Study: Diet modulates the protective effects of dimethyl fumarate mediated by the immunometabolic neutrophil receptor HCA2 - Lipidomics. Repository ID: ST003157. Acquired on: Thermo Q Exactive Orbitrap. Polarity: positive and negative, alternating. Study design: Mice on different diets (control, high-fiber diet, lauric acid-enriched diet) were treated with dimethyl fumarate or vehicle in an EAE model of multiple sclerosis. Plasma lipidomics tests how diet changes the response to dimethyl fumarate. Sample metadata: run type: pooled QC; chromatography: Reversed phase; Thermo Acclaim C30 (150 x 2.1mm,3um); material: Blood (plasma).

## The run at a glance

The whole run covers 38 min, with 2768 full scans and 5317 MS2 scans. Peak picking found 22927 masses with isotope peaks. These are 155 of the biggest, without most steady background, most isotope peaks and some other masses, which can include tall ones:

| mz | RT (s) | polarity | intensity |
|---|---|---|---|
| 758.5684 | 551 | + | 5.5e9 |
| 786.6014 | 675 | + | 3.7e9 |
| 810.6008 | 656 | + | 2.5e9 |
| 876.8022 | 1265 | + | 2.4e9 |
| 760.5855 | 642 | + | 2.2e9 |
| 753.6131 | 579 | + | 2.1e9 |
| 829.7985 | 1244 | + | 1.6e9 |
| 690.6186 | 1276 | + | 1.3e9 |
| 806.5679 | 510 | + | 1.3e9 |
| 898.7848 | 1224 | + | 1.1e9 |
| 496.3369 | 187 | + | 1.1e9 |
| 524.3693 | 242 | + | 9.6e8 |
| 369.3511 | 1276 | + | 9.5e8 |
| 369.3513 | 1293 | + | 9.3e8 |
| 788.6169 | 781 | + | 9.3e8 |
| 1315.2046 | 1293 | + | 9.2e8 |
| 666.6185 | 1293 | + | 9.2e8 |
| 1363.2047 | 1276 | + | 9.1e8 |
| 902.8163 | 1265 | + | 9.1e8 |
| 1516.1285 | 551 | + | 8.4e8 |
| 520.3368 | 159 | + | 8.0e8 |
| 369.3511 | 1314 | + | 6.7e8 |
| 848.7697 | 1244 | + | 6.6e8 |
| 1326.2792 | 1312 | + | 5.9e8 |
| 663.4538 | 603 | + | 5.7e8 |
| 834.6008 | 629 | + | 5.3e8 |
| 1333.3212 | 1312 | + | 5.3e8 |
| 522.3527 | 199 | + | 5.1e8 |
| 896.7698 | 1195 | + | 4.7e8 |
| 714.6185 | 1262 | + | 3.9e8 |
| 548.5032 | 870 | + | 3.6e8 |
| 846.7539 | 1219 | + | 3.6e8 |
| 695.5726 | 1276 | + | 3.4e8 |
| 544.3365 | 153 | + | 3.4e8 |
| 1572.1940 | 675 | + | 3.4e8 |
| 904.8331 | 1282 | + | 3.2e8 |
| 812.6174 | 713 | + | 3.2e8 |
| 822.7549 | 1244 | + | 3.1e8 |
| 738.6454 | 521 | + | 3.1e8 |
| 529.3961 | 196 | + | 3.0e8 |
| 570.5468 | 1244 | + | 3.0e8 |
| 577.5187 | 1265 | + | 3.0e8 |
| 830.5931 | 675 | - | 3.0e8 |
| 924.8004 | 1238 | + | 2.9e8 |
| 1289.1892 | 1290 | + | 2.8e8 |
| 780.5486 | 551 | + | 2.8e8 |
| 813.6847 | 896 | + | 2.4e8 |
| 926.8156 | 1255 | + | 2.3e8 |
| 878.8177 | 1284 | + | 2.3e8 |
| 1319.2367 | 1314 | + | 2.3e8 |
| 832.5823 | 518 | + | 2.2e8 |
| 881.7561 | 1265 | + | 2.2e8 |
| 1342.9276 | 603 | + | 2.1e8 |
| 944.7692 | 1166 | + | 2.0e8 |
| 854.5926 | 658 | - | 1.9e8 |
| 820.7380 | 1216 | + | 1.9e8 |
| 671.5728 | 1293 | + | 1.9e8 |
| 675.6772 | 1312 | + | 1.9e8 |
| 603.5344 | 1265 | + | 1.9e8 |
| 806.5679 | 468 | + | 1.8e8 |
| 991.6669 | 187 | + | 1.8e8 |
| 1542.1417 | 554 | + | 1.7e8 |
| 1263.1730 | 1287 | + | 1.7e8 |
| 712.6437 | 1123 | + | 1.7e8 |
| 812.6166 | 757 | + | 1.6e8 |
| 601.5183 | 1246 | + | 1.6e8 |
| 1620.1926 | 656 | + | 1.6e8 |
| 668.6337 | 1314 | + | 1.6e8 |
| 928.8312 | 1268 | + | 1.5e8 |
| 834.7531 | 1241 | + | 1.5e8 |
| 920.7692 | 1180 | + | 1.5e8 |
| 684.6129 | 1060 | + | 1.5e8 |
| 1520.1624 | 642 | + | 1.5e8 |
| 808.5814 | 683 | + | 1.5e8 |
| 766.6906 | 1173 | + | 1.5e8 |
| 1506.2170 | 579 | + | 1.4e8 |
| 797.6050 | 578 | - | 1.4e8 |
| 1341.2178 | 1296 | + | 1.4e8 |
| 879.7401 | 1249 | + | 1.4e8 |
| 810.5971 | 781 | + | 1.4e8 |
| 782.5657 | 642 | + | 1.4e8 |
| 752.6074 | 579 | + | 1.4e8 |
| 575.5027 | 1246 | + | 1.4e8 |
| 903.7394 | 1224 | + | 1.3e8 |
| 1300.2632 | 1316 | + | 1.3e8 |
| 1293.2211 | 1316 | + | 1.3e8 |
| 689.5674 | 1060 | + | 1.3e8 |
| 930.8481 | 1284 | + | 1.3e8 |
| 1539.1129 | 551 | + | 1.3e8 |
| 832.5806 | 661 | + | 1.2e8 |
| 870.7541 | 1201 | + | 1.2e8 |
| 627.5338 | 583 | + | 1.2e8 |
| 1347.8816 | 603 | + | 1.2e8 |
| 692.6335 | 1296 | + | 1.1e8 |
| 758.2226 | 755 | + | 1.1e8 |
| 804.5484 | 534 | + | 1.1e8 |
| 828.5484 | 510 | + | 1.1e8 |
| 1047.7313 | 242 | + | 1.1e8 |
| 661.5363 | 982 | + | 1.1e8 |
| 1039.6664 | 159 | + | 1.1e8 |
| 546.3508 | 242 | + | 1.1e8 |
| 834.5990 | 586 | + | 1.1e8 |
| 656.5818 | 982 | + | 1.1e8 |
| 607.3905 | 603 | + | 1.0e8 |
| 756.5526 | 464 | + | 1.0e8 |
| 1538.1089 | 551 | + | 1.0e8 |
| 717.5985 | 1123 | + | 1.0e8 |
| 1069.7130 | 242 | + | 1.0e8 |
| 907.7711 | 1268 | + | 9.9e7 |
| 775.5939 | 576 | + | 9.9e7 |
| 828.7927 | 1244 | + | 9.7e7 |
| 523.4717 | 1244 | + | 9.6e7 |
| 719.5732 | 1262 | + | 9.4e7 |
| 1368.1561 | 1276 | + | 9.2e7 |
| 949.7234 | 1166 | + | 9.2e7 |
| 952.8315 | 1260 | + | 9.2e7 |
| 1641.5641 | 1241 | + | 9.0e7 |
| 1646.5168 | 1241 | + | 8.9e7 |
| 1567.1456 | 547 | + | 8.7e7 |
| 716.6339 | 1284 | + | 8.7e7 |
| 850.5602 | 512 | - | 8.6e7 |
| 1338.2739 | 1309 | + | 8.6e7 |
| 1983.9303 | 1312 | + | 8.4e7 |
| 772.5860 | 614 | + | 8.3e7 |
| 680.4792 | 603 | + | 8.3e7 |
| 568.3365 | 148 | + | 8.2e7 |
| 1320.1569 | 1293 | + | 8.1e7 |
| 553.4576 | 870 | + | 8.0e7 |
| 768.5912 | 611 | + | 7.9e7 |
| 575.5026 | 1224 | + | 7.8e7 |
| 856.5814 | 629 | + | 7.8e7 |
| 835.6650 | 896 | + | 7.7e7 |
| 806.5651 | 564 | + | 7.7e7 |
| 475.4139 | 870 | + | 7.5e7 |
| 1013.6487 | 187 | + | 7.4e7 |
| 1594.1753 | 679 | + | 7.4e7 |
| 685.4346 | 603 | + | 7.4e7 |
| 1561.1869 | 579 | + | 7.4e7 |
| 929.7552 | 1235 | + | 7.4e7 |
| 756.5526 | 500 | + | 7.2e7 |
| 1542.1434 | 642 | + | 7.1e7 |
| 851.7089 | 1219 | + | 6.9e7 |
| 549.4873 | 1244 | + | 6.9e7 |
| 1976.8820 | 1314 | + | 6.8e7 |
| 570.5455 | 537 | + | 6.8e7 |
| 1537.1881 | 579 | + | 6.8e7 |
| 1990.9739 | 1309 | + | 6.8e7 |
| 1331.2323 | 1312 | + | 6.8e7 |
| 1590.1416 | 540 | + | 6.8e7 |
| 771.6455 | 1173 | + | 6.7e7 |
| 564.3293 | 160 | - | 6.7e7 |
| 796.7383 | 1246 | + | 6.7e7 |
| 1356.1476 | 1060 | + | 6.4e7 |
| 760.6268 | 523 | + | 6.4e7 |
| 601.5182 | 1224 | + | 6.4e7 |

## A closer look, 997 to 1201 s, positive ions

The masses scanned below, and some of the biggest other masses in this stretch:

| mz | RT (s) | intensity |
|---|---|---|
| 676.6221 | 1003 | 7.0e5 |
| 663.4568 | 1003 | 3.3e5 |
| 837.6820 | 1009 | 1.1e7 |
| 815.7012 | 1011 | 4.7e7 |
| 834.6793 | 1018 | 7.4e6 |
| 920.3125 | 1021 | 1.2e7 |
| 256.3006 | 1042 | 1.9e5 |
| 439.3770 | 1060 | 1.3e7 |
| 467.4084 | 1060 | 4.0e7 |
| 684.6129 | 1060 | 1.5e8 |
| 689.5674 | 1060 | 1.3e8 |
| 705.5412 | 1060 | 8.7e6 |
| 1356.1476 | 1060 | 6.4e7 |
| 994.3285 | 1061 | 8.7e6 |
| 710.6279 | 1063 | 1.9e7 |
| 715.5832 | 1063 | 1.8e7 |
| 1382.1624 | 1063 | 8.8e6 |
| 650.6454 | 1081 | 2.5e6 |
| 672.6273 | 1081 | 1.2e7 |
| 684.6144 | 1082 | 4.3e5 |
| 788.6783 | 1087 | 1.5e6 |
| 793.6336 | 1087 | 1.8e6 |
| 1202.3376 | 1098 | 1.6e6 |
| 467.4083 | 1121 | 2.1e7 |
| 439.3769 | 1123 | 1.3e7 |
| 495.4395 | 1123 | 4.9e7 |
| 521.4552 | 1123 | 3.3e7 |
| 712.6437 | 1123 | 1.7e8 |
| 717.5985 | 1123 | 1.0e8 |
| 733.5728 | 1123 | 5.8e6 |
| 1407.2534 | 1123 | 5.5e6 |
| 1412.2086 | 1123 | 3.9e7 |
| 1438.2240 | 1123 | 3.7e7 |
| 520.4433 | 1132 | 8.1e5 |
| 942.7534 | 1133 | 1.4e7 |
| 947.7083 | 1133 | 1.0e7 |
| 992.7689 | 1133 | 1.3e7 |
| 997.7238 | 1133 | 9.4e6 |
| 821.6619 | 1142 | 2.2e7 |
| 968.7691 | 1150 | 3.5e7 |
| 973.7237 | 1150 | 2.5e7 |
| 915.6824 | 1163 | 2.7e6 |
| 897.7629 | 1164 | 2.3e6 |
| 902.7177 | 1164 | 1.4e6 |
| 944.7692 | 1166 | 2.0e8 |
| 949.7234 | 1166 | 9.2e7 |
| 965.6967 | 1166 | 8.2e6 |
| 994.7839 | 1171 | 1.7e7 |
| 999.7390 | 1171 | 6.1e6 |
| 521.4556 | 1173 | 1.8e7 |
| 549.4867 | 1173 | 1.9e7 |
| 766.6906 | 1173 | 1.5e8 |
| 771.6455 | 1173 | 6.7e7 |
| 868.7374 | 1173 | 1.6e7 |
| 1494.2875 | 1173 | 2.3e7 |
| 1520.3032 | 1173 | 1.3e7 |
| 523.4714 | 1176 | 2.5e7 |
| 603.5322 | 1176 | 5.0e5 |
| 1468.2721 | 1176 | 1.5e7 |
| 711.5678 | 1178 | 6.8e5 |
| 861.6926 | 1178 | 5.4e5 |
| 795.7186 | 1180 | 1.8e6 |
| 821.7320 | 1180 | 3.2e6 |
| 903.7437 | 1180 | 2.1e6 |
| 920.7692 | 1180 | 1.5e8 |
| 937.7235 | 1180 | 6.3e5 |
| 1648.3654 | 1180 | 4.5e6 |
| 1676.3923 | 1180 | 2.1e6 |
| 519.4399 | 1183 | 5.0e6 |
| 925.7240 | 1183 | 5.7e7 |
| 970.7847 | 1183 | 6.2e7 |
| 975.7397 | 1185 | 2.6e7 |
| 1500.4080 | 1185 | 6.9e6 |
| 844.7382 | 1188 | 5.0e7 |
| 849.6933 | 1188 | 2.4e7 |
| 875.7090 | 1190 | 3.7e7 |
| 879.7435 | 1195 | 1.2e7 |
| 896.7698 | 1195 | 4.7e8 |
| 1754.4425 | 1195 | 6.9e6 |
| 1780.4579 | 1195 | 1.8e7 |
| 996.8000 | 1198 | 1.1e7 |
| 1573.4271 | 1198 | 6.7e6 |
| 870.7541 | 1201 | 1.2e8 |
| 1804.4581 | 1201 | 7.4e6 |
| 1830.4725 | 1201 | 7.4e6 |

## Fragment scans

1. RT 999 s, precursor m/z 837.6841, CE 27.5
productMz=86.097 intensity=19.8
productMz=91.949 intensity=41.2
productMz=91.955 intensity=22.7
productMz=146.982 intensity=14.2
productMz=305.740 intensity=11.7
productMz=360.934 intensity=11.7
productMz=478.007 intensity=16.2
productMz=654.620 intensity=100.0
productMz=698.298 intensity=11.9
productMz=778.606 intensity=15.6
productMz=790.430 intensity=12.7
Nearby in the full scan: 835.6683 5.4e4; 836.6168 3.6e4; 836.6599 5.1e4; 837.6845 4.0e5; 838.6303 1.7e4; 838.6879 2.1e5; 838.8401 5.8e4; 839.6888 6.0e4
A weak lead: SM 42:1;O2, C47H95N2O6P, [M+Na]+. Another ion of the same compound would help confirm this.
Annotated peaks:
  m/z 778.606 C44H86NNaO6P+ loss of C3H9N
  m/z 146.982 C2H5NaO4P+
  m/z 86.097 C5H12N+

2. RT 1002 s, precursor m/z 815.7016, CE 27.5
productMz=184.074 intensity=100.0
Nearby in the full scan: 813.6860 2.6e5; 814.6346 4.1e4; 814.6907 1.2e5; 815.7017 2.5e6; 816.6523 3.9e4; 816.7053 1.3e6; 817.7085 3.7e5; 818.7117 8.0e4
Elutes with scan 1, and the two masses fit one molecule, C47H95N2O6P, as [M+Na]+ there and [M+H]+ here. That would make the ion C47H96N2O6P+.
Annotated peaks:
  m/z 184.074 C5H15NO4P+

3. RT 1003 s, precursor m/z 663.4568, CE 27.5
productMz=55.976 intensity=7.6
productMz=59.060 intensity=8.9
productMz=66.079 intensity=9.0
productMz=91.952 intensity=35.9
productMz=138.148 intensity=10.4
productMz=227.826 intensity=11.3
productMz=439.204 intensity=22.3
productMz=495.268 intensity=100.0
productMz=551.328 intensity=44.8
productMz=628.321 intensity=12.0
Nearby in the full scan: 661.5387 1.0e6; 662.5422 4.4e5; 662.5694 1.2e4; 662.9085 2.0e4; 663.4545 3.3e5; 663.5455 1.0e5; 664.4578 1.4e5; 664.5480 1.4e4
Tentatively Tris(2,4-di-tert-butylphenyl)phosphate, CC(C)(C)c1ccc(OP(=O)(Oc2ccc(C(C)(C)C)cc2C(C)(C)C)Oc2ccc(C(C)(C)C)cc2C(C)(C)C)c(C(C)(C)C)c1 (C42H63O4P, [M+H]+). A better scan would help confirm this.
Annotated peaks:
  m/z 551.328 C34H48O4P+ loss of C8H16
  m/z 495.268 C30H40O4P+ loss of C12H24
  m/z 439.204 C26H32O4P+
Possible structures for C42H63O4P [M+H]+ (probability):
  Tris(2,4-di-tert-butylphenyl)phosphate, CC(C)(C)c1ccc(OP(=O)(Oc2ccc(C(C)(C)C)cc2C(C)(C)C)Oc2ccc(C(C)(C)C)cc2C(C)(C)C)c(C(C)(C)C)c1: 0.64
  tris(3,5-ditert-butylphenyl) phosphate, CC(C)(C)c1cc(OP(=O)(Oc2cc(C(C)(C)C)cc(C(C)(C)C)c2)Oc2cc(C(C)(C)C)cc(C(C)(C)C)c2)cc(C(C)(C)C)c1: 0.06
  something else: 0.30

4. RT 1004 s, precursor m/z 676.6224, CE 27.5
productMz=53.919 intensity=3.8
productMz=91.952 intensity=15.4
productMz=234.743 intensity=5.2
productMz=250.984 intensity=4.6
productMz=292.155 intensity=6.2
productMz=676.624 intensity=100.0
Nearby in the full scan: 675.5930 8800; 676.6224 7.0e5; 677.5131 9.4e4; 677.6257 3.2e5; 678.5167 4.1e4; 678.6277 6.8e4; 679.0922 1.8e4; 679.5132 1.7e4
The ion is C41H83NNaO4+. Another ion of the same compound would help confirm this.

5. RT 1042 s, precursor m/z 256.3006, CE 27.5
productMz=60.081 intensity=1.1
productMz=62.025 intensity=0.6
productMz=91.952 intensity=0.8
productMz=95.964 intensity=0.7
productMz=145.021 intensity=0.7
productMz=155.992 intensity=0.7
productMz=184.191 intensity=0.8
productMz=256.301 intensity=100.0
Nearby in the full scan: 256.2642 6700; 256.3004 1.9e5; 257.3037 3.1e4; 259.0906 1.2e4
Best ion formula, uncertain: C17H38N+.

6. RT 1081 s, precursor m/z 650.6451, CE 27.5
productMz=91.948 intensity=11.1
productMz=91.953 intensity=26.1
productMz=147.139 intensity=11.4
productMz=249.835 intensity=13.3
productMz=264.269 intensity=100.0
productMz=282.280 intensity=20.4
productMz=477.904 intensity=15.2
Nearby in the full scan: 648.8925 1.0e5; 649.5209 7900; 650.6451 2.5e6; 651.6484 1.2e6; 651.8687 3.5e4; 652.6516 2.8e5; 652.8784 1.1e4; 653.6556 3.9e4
Level 3: Cer 18:1;O2/24:0 | C42H83NO3 | [M+H]+. Double-bond positions are not determined.
Annotated peaks:
  m/z 282.280 C18H36NO+
  m/z 264.269 C18H34N+
  m/z 147.139 C8H19O2+

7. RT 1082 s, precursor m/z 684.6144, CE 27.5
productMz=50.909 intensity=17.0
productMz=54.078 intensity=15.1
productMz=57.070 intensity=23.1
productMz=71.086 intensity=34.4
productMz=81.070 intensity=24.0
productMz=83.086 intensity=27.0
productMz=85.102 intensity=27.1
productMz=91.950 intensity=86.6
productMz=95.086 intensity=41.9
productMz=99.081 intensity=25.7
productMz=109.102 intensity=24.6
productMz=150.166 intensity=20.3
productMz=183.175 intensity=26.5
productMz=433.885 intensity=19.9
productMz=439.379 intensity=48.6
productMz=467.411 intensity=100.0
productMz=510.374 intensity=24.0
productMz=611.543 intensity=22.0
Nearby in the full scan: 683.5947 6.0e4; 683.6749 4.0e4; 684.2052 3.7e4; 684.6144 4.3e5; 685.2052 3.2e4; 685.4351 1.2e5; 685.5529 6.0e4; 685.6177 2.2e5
Lipid: TG 38:0 (C41H78O6, [M+NH4]+). Only the total of carbons and double bonds is known.
Annotated peaks:
  m/z 467.411 C29H55O4+
  m/z 439.379 C27H51O4+
  m/z 183.175 C12H23O+
  m/z 109.102 C8H13+
  m/z 99.081 C6H11O+
  m/z 95.086 C7H11+
  m/z 85.102 C6H13+
  m/z 83.086 C6H11+
  m/z 81.070 C6H9+
  m/z 71.086 C5H11+
  m/z 57.070 C4H9+

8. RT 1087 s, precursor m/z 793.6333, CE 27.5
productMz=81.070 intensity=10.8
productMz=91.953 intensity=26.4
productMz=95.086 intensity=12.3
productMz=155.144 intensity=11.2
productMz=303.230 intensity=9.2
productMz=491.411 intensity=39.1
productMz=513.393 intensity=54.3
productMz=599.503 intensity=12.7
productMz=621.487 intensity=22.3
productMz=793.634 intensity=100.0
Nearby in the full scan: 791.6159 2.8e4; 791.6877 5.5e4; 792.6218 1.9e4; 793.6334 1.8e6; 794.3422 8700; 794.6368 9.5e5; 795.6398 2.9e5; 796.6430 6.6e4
C49H86NaO6+; most likely C49H86O6 as [M+Na]+. No structure assigned. Class: Glycerolipids.
Annotated peaks:
  m/z 793.634 precursor
  m/z 621.487 C39H66NaO4+ loss of C10H20O2
  m/z 303.230 C18H32NaO2+
  m/z 155.144 C10H19O+
  m/z 95.086 C7H11+
  m/z 81.070 C6H9+

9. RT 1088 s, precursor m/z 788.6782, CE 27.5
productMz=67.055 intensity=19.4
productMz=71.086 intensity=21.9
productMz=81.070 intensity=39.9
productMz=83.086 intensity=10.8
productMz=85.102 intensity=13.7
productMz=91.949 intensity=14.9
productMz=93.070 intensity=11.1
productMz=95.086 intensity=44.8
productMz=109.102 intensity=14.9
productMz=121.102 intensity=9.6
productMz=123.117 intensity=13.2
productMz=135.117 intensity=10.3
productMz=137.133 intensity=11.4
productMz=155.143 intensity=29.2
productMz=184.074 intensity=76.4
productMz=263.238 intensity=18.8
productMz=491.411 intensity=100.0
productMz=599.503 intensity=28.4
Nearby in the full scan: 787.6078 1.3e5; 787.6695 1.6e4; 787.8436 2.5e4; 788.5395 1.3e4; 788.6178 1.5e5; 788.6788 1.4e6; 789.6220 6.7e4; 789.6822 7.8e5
Comes out with scan 8, and together they fit one molecule, C49H86O6, as [M+Na]+ there and [M+NH4]+ here. triacylglycerol; TG 46:4; C49H86O6; [M+NH4]+. Only the total of carbons and double bonds is known.
Annotated peaks:
  m/z 599.503 C39H67O4+ loss of C10H23NO2
  m/z 491.411 C31H55O4+
  m/z 263.238 C18H31O+
  m/z 155.143 C10H19O+
  m/z 137.133 C10H17+
  m/z 135.117 C10H15+
  m/z 123.117 C9H15+
  m/z 121.102 C9H13+
  m/z 109.102 C8H13+
  m/z 95.086 C7H11+
  m/z 93.070 C7H9+
  m/z 85.102 C6H13+
  m/z 83.086 C6H11+
  m/z 81.070 C6H9+
  m/z 71.086 C5H11+
  m/z 67.055 C5H7+

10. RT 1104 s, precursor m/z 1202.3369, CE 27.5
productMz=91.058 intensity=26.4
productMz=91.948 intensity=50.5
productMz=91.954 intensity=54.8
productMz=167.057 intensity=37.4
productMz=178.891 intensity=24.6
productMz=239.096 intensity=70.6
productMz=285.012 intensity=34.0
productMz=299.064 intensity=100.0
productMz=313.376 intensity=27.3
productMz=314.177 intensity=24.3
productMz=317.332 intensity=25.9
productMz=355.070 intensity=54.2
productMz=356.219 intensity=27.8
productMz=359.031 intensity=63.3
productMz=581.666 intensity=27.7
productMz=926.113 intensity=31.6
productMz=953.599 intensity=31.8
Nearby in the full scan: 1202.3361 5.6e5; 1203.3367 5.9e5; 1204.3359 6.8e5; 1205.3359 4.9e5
Reads as siloxane background ion.

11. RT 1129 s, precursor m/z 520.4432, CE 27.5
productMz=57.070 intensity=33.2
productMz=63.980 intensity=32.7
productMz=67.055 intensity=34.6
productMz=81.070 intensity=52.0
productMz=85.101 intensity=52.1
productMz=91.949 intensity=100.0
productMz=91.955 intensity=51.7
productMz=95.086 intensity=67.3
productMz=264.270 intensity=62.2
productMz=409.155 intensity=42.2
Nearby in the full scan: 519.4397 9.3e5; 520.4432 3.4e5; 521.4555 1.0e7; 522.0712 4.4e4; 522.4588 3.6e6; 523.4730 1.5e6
Best ion formula, uncertain: C33H59O4+. What was isolated is the M+1 isotope of that ion.

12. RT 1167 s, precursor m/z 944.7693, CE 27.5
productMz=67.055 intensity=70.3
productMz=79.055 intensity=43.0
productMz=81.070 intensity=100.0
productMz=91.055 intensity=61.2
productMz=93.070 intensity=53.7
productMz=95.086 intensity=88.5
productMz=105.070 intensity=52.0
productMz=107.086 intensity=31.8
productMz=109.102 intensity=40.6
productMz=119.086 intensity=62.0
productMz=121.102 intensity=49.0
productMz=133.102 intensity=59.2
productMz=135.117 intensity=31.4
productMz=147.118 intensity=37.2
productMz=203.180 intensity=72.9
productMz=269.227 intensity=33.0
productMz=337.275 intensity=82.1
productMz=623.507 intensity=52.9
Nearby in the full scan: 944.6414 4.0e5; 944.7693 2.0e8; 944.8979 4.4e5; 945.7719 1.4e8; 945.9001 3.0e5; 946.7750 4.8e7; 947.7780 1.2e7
[M+NH4]+ of TG 58:10, C61H98O6 (rule-based lipid annotation). Only the total of carbons and double bonds is known.
Annotated peaks:
  m/z 623.507 C41H67O4+
  m/z 337.275 C21H37O3+
  m/z 269.227 C20H29+
  m/z 203.180 C15H23+
  m/z 147.118 C11H15+
  m/z 135.117 C10H15+
  m/z 133.102 C10H13+
  m/z 121.102 C9H13+
  m/z 119.086 C9H11+
  m/z 109.102 C8H13+
  m/z 107.086 C8H11+
  m/z 105.070 C8H9+
  m/z 95.086 C7H11+
  m/z 93.070 C7H9+
  m/z 91.055 C7H7+
  m/z 81.070 C6H9+
  m/z 79.055 C6H7+
  m/z 67.055 C5H7+

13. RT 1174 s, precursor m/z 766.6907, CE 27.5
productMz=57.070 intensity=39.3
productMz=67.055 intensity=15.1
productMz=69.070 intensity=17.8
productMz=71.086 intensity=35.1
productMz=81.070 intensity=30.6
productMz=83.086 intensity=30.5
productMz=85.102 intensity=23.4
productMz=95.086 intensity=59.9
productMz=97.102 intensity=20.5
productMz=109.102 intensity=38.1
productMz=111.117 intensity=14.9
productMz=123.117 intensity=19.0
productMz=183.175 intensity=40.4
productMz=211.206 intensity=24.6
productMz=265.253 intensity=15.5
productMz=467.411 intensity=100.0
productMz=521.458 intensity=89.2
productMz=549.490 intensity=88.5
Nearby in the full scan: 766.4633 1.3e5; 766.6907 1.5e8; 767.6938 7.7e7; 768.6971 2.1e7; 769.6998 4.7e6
triacylglycerol; TG 44:1; C47H88O6; [M+NH4]+. Only the total of carbons and double bonds is known.
Annotated peaks:
  m/z 549.490 C35H65O4+
  m/z 521.458 C33H61O4+
  m/z 467.411 C29H55O4+
  m/z 265.253 C18H33O+
  m/z 211.206 C14H27O+
  m/z 183.175 C12H23O+
  m/z 123.117 C9H15+
  m/z 111.117 C8H15+
  m/z 109.102 C8H13+
  m/z 97.102 C7H13+
  m/z 95.086 C7H11+
  m/z 85.102 C6H13+
  m/z 83.086 C6H11+
  m/z 81.070 C6H9+
  m/z 71.086 C5H11+
  m/z 69.070 C5H9+
  m/z 67.055 C5H7+
  m/z 57.070 C4H9+

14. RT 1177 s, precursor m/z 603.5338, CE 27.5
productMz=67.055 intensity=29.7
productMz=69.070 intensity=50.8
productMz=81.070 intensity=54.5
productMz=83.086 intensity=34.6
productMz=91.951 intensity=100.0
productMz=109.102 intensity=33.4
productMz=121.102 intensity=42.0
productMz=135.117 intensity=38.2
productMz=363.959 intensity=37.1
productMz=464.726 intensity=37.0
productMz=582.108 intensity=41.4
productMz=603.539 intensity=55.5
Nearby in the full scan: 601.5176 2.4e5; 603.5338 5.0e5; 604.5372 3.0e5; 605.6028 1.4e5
Best ion formula, uncertain: C39H71O4+.
Annotated peaks:
  m/z 603.539 precursor
  m/z 135.117 C10H15+
  m/z 121.102 C9H13+
  m/z 109.102 C8H13+
  m/z 83.086 C6H11+
  m/z 81.070 C6H9+
  m/z 69.070 C5H9+
  m/z 67.055 C5H7+

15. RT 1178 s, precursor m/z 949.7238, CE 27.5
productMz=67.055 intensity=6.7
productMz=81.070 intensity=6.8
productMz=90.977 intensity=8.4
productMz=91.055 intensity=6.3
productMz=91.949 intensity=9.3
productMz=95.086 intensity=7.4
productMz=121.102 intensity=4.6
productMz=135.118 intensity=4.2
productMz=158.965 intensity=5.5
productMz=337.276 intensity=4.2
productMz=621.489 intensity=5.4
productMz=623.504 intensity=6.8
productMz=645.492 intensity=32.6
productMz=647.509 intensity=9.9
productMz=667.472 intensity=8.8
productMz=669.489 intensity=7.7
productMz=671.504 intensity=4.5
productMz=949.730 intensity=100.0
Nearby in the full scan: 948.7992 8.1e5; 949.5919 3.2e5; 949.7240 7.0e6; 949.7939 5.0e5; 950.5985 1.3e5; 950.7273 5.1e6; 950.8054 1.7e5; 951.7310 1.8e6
Comes out with scan 12, and together they fit one molecule, C61H98O6, as [M+NH4]+ there and [M+Na]+ here. The ion is then C61H98NaO6+.
Annotated peaks:
  m/z 949.730 precursor
  m/z 647.509 C43H67O4+
  m/z 337.276 C21H37O3+
  m/z 135.118 C10H15+
  m/z 121.102 C9H13+
  m/z 95.086 C7H11+
  m/z 91.055 C7H7+
  m/z 81.070 C6H9+
  m/z 67.055 C5H7+

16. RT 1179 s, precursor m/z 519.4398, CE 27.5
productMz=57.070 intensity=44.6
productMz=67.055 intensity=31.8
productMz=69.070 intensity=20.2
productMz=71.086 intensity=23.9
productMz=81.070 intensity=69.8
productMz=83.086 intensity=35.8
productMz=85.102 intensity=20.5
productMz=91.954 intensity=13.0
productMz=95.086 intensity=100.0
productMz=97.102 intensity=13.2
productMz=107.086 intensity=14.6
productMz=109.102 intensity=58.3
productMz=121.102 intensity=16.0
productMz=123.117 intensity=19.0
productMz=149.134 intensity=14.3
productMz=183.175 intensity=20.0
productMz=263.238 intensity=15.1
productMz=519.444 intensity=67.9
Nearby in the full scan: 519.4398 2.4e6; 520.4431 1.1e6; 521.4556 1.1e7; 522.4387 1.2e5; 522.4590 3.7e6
Best ion formula, uncertain: C33H59O4+. Class: Glycerolipids.
Annotated peaks:
  m/z 519.444 precursor
  m/z 263.238 C18H31O+
  m/z 183.175 C12H23O+
  m/z 149.134 C11H17+
  m/z 123.117 C9H15+
  m/z 121.102 C9H13+
  m/z 109.102 C8H13+
  m/z 107.086 C8H11+
  m/z 97.102 C7H13+
  m/z 95.086 C7H11+
  m/z 85.102 C6H13+
  m/z 83.086 C6H11+
  m/z 81.070 C6H9+
  m/z 71.086 C5H11+
  m/z 69.070 C5H9+
  m/z 67.055 C5H7+
  m/z 57.070 C4H9+

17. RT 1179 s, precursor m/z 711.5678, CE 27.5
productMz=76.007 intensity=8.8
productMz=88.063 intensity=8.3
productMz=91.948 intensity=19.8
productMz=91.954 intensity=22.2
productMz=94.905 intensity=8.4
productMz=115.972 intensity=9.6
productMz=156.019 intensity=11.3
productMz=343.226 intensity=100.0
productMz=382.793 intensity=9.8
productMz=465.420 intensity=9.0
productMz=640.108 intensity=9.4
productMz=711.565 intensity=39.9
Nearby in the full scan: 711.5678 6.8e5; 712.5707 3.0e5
Probably CE 20:4;O, C47H76O3, as [M+Na]+.
Annotated peaks:
  m/z 711.565 precursor
  m/z 343.226 C20H32NaO3+
  m/z 156.019 C8H5NaO2+•

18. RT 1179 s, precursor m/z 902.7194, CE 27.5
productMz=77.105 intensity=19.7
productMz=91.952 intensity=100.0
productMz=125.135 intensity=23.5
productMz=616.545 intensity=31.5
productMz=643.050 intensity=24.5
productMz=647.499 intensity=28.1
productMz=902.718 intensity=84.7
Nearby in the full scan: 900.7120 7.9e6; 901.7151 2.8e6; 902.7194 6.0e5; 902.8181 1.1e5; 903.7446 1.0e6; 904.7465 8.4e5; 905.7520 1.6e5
The ion is C56H97NNaO6+. Another ion of the same compound would help confirm this. Much of the strong signal is not assigned to this ion.

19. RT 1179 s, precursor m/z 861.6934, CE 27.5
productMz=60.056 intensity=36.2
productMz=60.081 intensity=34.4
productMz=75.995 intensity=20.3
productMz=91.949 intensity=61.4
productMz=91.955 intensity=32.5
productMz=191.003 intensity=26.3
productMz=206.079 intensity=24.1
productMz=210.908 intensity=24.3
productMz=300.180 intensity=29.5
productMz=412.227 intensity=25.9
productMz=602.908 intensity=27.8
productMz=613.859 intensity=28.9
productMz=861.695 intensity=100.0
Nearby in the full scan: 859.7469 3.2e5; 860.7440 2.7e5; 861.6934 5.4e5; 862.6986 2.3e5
The ion is C54H94NaO6+. A better scan would help confirm this. Much of the strong signal is not assigned to this ion.

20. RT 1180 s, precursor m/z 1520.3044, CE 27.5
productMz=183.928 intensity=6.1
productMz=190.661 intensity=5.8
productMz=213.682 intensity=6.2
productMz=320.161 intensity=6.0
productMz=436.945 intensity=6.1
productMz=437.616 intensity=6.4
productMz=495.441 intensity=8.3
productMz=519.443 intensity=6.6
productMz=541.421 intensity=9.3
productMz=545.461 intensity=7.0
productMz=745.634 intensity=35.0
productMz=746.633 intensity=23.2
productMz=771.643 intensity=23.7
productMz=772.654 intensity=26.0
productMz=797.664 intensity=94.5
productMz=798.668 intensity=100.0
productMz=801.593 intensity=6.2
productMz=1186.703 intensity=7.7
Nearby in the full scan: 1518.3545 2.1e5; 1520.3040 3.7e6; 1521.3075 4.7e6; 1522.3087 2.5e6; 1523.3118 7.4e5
Appears at about the same time as scan 13, and the two masses fit one molecule, C47H88O6, as [M+NH4]+ there and [2M+Na]+ here. So this ion is probably C94H176NaO12+.

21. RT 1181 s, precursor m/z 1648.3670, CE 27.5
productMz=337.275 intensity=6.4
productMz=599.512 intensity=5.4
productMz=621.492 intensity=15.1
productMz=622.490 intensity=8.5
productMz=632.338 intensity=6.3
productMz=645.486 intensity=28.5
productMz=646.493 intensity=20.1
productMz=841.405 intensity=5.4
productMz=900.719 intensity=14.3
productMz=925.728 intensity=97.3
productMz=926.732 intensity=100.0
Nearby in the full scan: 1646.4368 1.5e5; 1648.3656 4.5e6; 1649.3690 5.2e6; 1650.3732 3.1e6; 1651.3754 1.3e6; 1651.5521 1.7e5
Best ion formula, uncertain: C104H184NaO12+. Another ion of the same compound would help confirm this. Much of the strong signal is not assigned to this ion.

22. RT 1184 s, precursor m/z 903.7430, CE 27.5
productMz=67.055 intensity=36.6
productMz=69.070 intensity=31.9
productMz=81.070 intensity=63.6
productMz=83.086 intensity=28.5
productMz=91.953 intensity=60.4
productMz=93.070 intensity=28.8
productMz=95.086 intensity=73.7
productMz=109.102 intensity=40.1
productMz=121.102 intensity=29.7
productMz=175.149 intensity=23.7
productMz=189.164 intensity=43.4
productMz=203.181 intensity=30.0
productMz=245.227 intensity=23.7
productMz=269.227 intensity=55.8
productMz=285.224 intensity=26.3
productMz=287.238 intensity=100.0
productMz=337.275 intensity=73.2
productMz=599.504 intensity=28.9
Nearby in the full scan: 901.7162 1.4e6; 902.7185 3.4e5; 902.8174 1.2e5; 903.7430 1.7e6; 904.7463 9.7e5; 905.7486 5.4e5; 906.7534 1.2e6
Best ion formula, uncertain: C59H99O6+.
Annotated peaks:
  m/z 599.504 C39H67O4+
  m/z 337.275 C21H37O3+
  m/z 287.238 C20H31O+
  m/z 269.227 C20H29+
  m/z 245.227 C18H29+
  m/z 203.181 C15H23+
  m/z 189.164 C14H21+
  m/z 175.149 C13H19+
  m/z 121.102 C9H13+
  m/z 109.102 C8H13+
  m/z 95.086 C7H11+
  m/z 93.070 C7H9+
  m/z 83.086 C6H11+
  m/z 81.070 C6H9+
  m/z 69.070 C5H9+
  m/z 67.055 C5H7+

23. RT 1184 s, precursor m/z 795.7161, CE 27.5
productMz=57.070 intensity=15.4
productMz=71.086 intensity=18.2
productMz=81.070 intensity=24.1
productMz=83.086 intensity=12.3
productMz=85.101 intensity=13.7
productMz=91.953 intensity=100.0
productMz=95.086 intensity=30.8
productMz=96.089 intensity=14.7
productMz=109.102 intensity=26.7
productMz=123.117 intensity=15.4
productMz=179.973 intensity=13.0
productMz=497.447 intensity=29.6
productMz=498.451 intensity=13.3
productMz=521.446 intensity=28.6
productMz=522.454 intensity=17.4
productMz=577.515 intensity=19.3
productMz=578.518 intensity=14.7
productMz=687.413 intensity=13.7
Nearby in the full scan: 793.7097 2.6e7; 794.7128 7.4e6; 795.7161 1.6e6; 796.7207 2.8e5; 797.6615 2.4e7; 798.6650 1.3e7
Best ion formula, uncertain: C48H95N2O6+. Another ion of the same compound would help confirm this.
Annotated peaks:
  m/z 578.518 C36H68NO4+
  m/z 577.515 C32H69N2O6+
  m/z 522.454 C32H60NO4+
  m/z 521.446 C32H59NO4+•
  m/z 123.117 C9H15+
  m/z 109.102 C8H13+
  m/z 95.086 C7H11+
  m/z 85.101 C6H13+
  m/z 83.086 C6H11+
  m/z 81.070 C6H9+
  m/z 71.086 C5H11+
  m/z 57.070 C4H9+

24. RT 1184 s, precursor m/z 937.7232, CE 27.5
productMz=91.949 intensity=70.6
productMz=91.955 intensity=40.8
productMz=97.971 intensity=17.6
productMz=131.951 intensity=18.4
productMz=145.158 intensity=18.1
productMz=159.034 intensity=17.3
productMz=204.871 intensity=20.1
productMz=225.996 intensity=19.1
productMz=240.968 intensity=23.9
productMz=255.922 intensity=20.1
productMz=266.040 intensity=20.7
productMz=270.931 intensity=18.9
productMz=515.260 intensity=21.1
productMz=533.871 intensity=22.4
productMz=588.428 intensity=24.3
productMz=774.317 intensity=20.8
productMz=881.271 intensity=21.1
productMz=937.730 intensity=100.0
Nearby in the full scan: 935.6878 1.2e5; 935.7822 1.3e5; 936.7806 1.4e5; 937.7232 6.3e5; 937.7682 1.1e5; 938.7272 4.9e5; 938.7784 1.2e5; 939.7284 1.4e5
Best ion formula, uncertain: C60H98NaO6+. Another ion of the same compound would help confirm this. Much of the strong signal is not assigned to this ion.

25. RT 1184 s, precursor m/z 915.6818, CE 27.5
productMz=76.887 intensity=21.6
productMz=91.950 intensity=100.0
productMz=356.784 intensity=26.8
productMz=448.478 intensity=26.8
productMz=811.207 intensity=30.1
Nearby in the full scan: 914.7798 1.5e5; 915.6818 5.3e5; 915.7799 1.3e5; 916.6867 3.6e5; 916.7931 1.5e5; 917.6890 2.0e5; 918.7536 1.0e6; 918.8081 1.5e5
Best ion formula, uncertain: C57H96KO6+. Another ion of the same compound would help confirm this. Much of the strong signal is not assigned to this ion.

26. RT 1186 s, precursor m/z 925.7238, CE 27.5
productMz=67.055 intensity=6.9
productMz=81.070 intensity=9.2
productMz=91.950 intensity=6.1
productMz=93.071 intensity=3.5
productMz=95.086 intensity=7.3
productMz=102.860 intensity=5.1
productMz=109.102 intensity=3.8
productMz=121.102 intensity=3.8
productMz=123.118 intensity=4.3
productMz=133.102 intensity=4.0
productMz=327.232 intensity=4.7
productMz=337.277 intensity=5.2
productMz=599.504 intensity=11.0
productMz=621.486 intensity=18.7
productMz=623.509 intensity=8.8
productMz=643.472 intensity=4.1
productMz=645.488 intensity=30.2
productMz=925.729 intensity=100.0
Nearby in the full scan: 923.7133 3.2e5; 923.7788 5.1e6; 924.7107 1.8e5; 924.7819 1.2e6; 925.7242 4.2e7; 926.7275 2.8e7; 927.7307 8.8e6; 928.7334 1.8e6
Appears at about the same time as scan 22, and the two masses fit one molecule, C59H98O6, as [M+H]+ there and [M+Na]+ here. So this ion is probably C59H98NaO6+.
Annotated peaks:
  m/z 925.729 precursor
  m/z 623.509 C41H67O4+
  m/z 337.277 C21H37O3+
  m/z 133.102 C10H13+
  m/z 123.118 C9H15+
  m/z 121.102 C9H13+
  m/z 109.102 C8H13+
  m/z 95.086 C7H11+
  m/z 93.071 C7H9+
  m/z 81.070 C6H9+
  m/z 67.055 C5H7+

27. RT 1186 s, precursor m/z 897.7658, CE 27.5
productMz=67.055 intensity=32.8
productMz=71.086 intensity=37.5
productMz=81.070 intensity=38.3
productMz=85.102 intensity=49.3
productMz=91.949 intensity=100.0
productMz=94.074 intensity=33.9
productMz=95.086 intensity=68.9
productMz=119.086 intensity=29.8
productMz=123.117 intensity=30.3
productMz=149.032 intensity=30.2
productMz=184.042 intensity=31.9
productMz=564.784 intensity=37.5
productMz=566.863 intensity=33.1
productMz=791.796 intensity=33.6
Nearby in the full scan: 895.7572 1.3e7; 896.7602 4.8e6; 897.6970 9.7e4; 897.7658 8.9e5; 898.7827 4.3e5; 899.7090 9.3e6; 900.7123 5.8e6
The ion is C56H101N2O6+. Another ion of the same compound would help confirm this.
Annotated peaks:
  m/z 123.117 C9H15+
  m/z 119.086 C9H11+
  m/z 95.086 C7H11+
  m/z 85.102 C6H13+
  m/z 81.070 C6H9+
  m/z 71.086 C5H11+
  m/z 67.055 C5H7+

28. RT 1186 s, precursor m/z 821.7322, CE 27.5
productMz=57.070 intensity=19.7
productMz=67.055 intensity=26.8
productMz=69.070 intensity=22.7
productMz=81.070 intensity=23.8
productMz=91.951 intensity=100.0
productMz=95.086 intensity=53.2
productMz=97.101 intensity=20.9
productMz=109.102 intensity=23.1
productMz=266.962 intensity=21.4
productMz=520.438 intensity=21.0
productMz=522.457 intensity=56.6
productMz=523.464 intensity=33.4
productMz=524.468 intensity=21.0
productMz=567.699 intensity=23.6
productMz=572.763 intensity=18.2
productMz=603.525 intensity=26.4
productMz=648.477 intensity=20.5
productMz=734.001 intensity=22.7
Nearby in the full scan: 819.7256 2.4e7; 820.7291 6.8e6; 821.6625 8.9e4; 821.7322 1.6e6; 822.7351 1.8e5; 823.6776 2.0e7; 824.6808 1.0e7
The ion is C50H97N2O6+. Another ion of the same compound would help confirm this.
Annotated peaks:
  m/z 603.525 C38H69NO4+•
  m/z 524.468 C32H62NO4+
  m/z 522.457 C32H60NO4+
  m/z 520.438 C32H58NO4+
  m/z 109.102 C8H13+
  m/z 97.101 C7H13+
  m/z 95.086 C7H11+
  m/z 81.070 C6H9+
  m/z 69.070 C5H9+
  m/z 67.055 C5H7+
  m/z 57.070 C4H9+

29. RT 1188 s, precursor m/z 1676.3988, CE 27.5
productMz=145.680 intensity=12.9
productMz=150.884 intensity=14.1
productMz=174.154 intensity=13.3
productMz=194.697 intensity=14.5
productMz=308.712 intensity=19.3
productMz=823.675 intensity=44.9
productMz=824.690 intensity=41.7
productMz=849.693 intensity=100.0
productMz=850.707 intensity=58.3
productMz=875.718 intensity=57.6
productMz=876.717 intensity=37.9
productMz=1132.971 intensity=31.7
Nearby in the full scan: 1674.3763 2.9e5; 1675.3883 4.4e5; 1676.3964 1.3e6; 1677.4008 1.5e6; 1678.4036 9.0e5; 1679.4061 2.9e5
Best ion formula, uncertain: C106H188NaO12+. Another ion of the same compound would help confirm this. Much of the strong signal is not assigned to this ion.

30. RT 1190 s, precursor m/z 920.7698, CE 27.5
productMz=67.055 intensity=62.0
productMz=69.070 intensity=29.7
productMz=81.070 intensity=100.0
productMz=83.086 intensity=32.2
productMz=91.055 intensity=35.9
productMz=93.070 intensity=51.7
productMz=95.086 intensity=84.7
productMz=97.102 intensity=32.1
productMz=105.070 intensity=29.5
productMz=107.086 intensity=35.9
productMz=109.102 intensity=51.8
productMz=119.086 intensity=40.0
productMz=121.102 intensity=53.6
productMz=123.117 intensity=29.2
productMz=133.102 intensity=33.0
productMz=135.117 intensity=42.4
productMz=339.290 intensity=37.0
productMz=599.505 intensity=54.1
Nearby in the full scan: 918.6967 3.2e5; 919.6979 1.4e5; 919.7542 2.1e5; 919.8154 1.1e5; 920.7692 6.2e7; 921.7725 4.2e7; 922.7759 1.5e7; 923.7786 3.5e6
Comes out with scan 22, and together they fit one molecule, C59H98O6, as [M+H]+ there and [M+NH4]+ here. triacylglycerol; TG 56:8; C59H98O6; [M+NH4]+. Only the total of carbons and double bonds is known.
Annotated peaks:
  m/z 599.505 C39H67O4+
  m/z 339.290 C21H39O3+
  m/z 135.117 C10H15+
  m/z 133.102 C10H13+
  m/z 123.117 C9H15+
  m/z 121.102 C9H13+
  m/z 119.086 C9H11+
  m/z 109.102 C8H13+
  m/z 107.086 C8H11+
  m/z 105.070 C8H9+
  m/z 97.102 C7H13+
  m/z 95.086 C7H11+
  m/z 93.070 C7H9+
  m/z 91.055 C7H7+
  m/z 83.086 C6H11+
  m/z 81.070 C6H9+
  m/z 69.070 C5H9+
  m/z 67.055 C5H7+

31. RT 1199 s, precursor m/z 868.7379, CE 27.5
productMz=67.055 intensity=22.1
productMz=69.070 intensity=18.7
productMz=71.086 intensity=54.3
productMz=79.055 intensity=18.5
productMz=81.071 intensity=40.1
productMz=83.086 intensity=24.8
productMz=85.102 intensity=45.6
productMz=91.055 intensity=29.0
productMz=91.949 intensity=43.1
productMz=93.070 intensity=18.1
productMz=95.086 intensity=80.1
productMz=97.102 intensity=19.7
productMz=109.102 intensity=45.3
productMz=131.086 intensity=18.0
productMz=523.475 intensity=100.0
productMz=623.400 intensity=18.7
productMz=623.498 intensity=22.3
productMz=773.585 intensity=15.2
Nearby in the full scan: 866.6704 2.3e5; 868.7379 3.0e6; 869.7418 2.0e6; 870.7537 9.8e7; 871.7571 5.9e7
C55H98NO6+; most likely C55H94O6 as [M+NH4]+. No structure assigned. Class: Glycerolipids.
Annotated peaks:
  m/z 523.475 C33H63O4+
  m/z 131.086 C10H11+
  m/z 109.102 C8H13+
  m/z 97.102 C7H13+
  m/z 95.086 C7H11+
  m/z 93.070 C7H9+
  m/z 91.055 C7H7+
  m/z 85.102 C6H13+
  m/z 83.086 C6H11+
  m/z 81.071 C6H9+
  m/z 79.055 C6H7+
  m/z 71.086 C5H11+
  m/z 69.070 C5H9+
  m/z 67.055 C5H7+

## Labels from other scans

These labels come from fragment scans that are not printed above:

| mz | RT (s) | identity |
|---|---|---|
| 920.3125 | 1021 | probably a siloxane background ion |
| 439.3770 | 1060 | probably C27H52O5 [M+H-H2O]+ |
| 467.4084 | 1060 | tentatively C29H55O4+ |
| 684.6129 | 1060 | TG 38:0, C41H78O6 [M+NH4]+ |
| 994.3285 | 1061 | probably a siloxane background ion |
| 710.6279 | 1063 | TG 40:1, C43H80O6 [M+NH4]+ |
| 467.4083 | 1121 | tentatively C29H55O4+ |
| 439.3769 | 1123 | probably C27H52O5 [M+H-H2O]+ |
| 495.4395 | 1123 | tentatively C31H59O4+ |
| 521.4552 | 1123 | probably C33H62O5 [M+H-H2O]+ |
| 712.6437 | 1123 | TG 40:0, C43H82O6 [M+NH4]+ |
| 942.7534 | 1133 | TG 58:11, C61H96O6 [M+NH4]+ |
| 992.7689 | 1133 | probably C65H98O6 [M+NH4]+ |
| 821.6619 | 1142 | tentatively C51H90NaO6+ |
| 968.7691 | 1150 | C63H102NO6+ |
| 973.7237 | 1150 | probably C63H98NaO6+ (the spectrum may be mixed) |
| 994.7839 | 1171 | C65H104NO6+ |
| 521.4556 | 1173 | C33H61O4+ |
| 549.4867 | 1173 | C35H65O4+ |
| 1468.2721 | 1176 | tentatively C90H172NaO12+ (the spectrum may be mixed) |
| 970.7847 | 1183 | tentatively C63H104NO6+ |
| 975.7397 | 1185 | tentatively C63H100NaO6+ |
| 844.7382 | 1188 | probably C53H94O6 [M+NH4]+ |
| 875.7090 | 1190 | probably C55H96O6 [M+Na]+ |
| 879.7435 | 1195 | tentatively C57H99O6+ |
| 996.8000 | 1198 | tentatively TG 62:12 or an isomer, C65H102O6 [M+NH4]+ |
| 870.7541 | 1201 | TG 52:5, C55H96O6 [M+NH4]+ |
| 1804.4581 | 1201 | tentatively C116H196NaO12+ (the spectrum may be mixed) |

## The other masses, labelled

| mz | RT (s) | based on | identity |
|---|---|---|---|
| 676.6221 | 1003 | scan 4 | probably C41H83NNaO4+ |
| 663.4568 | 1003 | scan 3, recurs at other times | tentatively Tris(2,4-di-tert-butylphenyl)phosphate, C42H63O4P [M+H]+, usually a lab contaminant (perhaps background, or a peak's tail) |
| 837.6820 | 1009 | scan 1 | tentatively SM 42:1;O2, C47H95N2O6P [M+Na]+ |
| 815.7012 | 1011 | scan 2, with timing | probably [M+H]+ of the molecule that gives 837.6820 (tentatively SM 42:1;O2) |
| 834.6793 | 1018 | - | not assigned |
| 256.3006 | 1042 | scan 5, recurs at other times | tentatively C17H38N+ (perhaps background, or a peak's tail) |
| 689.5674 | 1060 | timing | probably [M+Na]+ of the molecule that gives 684.6129 (TG 38:0) |
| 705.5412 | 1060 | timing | probably [M+K]+ of the molecule that gives 684.6129 (TG 38:0) |
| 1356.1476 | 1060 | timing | probably [2M+Na]+ of the molecule that gives 684.6129 (TG 38:0) |
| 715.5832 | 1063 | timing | probably [M+Na]+ of the molecule that gives 710.6279 (TG 40:1) |
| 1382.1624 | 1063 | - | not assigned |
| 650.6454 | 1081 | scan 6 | Cer 18:1;O2/24:0, C42H83NO3 [M+H]+ |
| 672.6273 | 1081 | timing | probably [M+Na]+ of the molecule that gives 650.6454 (Cer 18:1;O2/24:0) |
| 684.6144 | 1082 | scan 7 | TG 38:0, C41H78O6 [M+NH4]+ |
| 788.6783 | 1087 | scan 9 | TG 46:4, C49H86O6 [M+NH4]+ |
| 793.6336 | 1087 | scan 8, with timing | probably [M+Na]+ of the molecule that gives 788.6783 (TG 46:4) |
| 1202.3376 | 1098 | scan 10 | probably a siloxane background ion |
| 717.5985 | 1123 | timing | probably [M+Na]+ of the molecule that gives 712.6437 (TG 40:0) |
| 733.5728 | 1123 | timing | probably [M+K]+ of the molecule that gives 712.6437 (TG 40:0) |
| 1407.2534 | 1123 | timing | probably [2M+NH4]+ of the molecule that gives 712.6437 (TG 40:0) |
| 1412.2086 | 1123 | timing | probably [2M+Na]+ of the molecule that gives 712.6437 (TG 40:0) |
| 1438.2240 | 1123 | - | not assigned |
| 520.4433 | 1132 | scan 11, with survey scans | probably an isotope peak of 519.4399 |
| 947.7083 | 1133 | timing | probably [M+Na]+ of the molecule that gives 942.7534 (TG 58:11) |
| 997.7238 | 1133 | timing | probably [M+Na]+ of the molecule that gives 992.7689 (C65H98O6) |
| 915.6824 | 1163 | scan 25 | tentatively C57H96KO6+ (the spectrum may be mixed) |
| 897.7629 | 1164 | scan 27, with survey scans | probably an isotope peak of 894.7534, and not the ion that its scan alone suggests |
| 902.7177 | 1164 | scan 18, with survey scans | probably an isotope peak of 899.7083, and not the ion that its scan alone suggests |
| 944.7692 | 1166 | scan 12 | TG 58:10, C61H98O6 [M+NH4]+ |
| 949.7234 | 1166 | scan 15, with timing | probably [M+Na]+ of the molecule that gives 944.7692 (TG 58:10) |
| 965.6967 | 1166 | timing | probably [M+K]+ of the molecule that gives 944.7692 (TG 58:10) |
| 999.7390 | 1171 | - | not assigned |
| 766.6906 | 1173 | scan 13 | TG 44:1, C47H88O6 [M+NH4]+ |
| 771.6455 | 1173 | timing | probably [M+Na]+ of the molecule that gives 766.6906 (TG 44:1) |
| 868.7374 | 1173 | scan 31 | probably C55H94O6 [M+NH4]+ |
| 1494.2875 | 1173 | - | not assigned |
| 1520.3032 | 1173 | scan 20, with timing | probably [2M+Na]+ of the molecule that gives 766.6906 (TG 44:1) |
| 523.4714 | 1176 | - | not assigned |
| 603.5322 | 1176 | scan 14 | tentatively C39H71O4+ |
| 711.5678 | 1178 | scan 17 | likely CE 20:4;O, C47H76O3 [M+Na]+ |
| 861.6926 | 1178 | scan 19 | probably C54H94NaO6+ (the spectrum may be mixed) |
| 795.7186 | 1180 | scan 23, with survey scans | probably an isotope peak of 792.7063, and not the ion that its scan alone suggests |
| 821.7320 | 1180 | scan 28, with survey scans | probably an isotope peak of 818.7220, and not the ion that its scan alone suggests |
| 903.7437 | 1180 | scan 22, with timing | probably [M+H]+ of the molecule that gives 920.7692 (TG 56:8) |
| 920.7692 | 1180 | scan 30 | TG 56:8, C59H98O6 [M+NH4]+ |
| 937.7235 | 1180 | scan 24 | tentatively C60H98NaO6+ (the spectrum may be mixed) |
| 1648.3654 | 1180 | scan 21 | tentatively C104H184NaO12+ (the spectrum may be mixed) |
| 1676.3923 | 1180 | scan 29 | tentatively C106H188NaO12+ (the spectrum may be mixed) |
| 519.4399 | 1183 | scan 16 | tentatively C33H59O4+ |
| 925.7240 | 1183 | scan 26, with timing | probably [M+Na]+ of the molecule that gives 920.7692 (TG 56:8) |
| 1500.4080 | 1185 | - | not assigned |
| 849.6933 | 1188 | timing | probably [M+Na]+ of the molecule that gives 844.7382 (C53H94O6) |
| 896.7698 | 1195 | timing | probably [M+NH4]+ of the molecule that gives 879.7435 (tentatively C57H98O6) |
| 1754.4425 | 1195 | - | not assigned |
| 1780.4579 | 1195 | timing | probably [2M+Na]+ of the molecule that gives 879.7435 (tentatively C57H98O6) |
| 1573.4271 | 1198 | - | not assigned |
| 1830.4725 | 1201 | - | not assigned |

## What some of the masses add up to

- At 1009 s, 2 masses probably come from one molecule, tentatively SM 42:1;O2 (C47H95N2O6P): 837.6820 [M+Na]+ and 815.7012 [M+H]+.
- At 1060 s, 4 masses probably come from one molecule, TG 38:0 (C41H78O6): 684.6129 [M+NH4]+, 689.5674 [M+Na]+, 705.5412 [M+K]+ and 1356.1476 [2M+Na]+.
- At 1063 s, 2 masses probably come from one molecule, TG 40:1 (C43H80O6): 710.6279 [M+NH4]+ and 715.5832 [M+Na]+.
- At 1081 s, 2 masses probably come from one molecule, Cer 18:1;O2/24:0 (C42H83NO3): 650.6454 [M+H]+ and 672.6273 [M+Na]+.
- At 1087 s, 2 masses probably come from one molecule, TG 46:4 (C49H86O6): 788.6783 [M+NH4]+ and 793.6336 [M+Na]+.
- At 1123 s, 5 masses probably come from one molecule, TG 40:0 (C43H82O6): 712.6437 [M+NH4]+, 717.5985 [M+Na]+, 733.5728 [M+K]+, 1412.2086 [2M+Na]+ and 1407.2534 [2M+NH4]+.
- At 1133 s, 2 masses probably come from one molecule, TG 58:11 (C61H96O6): 942.7534 [M+NH4]+ and 947.7083 [M+Na]+.
- At 1133 s, 2 masses probably come from one molecule, C65H98O6: 992.7689 [M+NH4]+ and 997.7238 [M+Na]+.
- At 1166 s, 3 masses probably come from one molecule, TG 58:10 (C61H98O6): 944.7692 [M+NH4]+, 949.7234 [M+Na]+ and 965.6967 [M+K]+.
- At 1173 s, 3 masses probably come from one molecule, TG 44:1 (C47H88O6): 766.6906 [M+NH4]+, 771.6455 [M+Na]+ and 1520.3032 [2M+Na]+.
- At 1180 s, 3 masses probably come from one molecule, TG 56:8 (C59H98O6): 920.7692 [M+NH4]+, 903.7437 [M+H]+ and 925.7240 [M+Na]+.
- At 1188 s, 2 masses probably come from one molecule, C53H94O6: 844.7382 [M+NH4]+ and 849.6933 [M+Na]+.
- At 1195 s, 3 masses probably come from one molecule, C57H98O6: 879.7435 [M+H]+, 896.7698 [M+NH4]+ and 1780.4579 [2M+Na]+.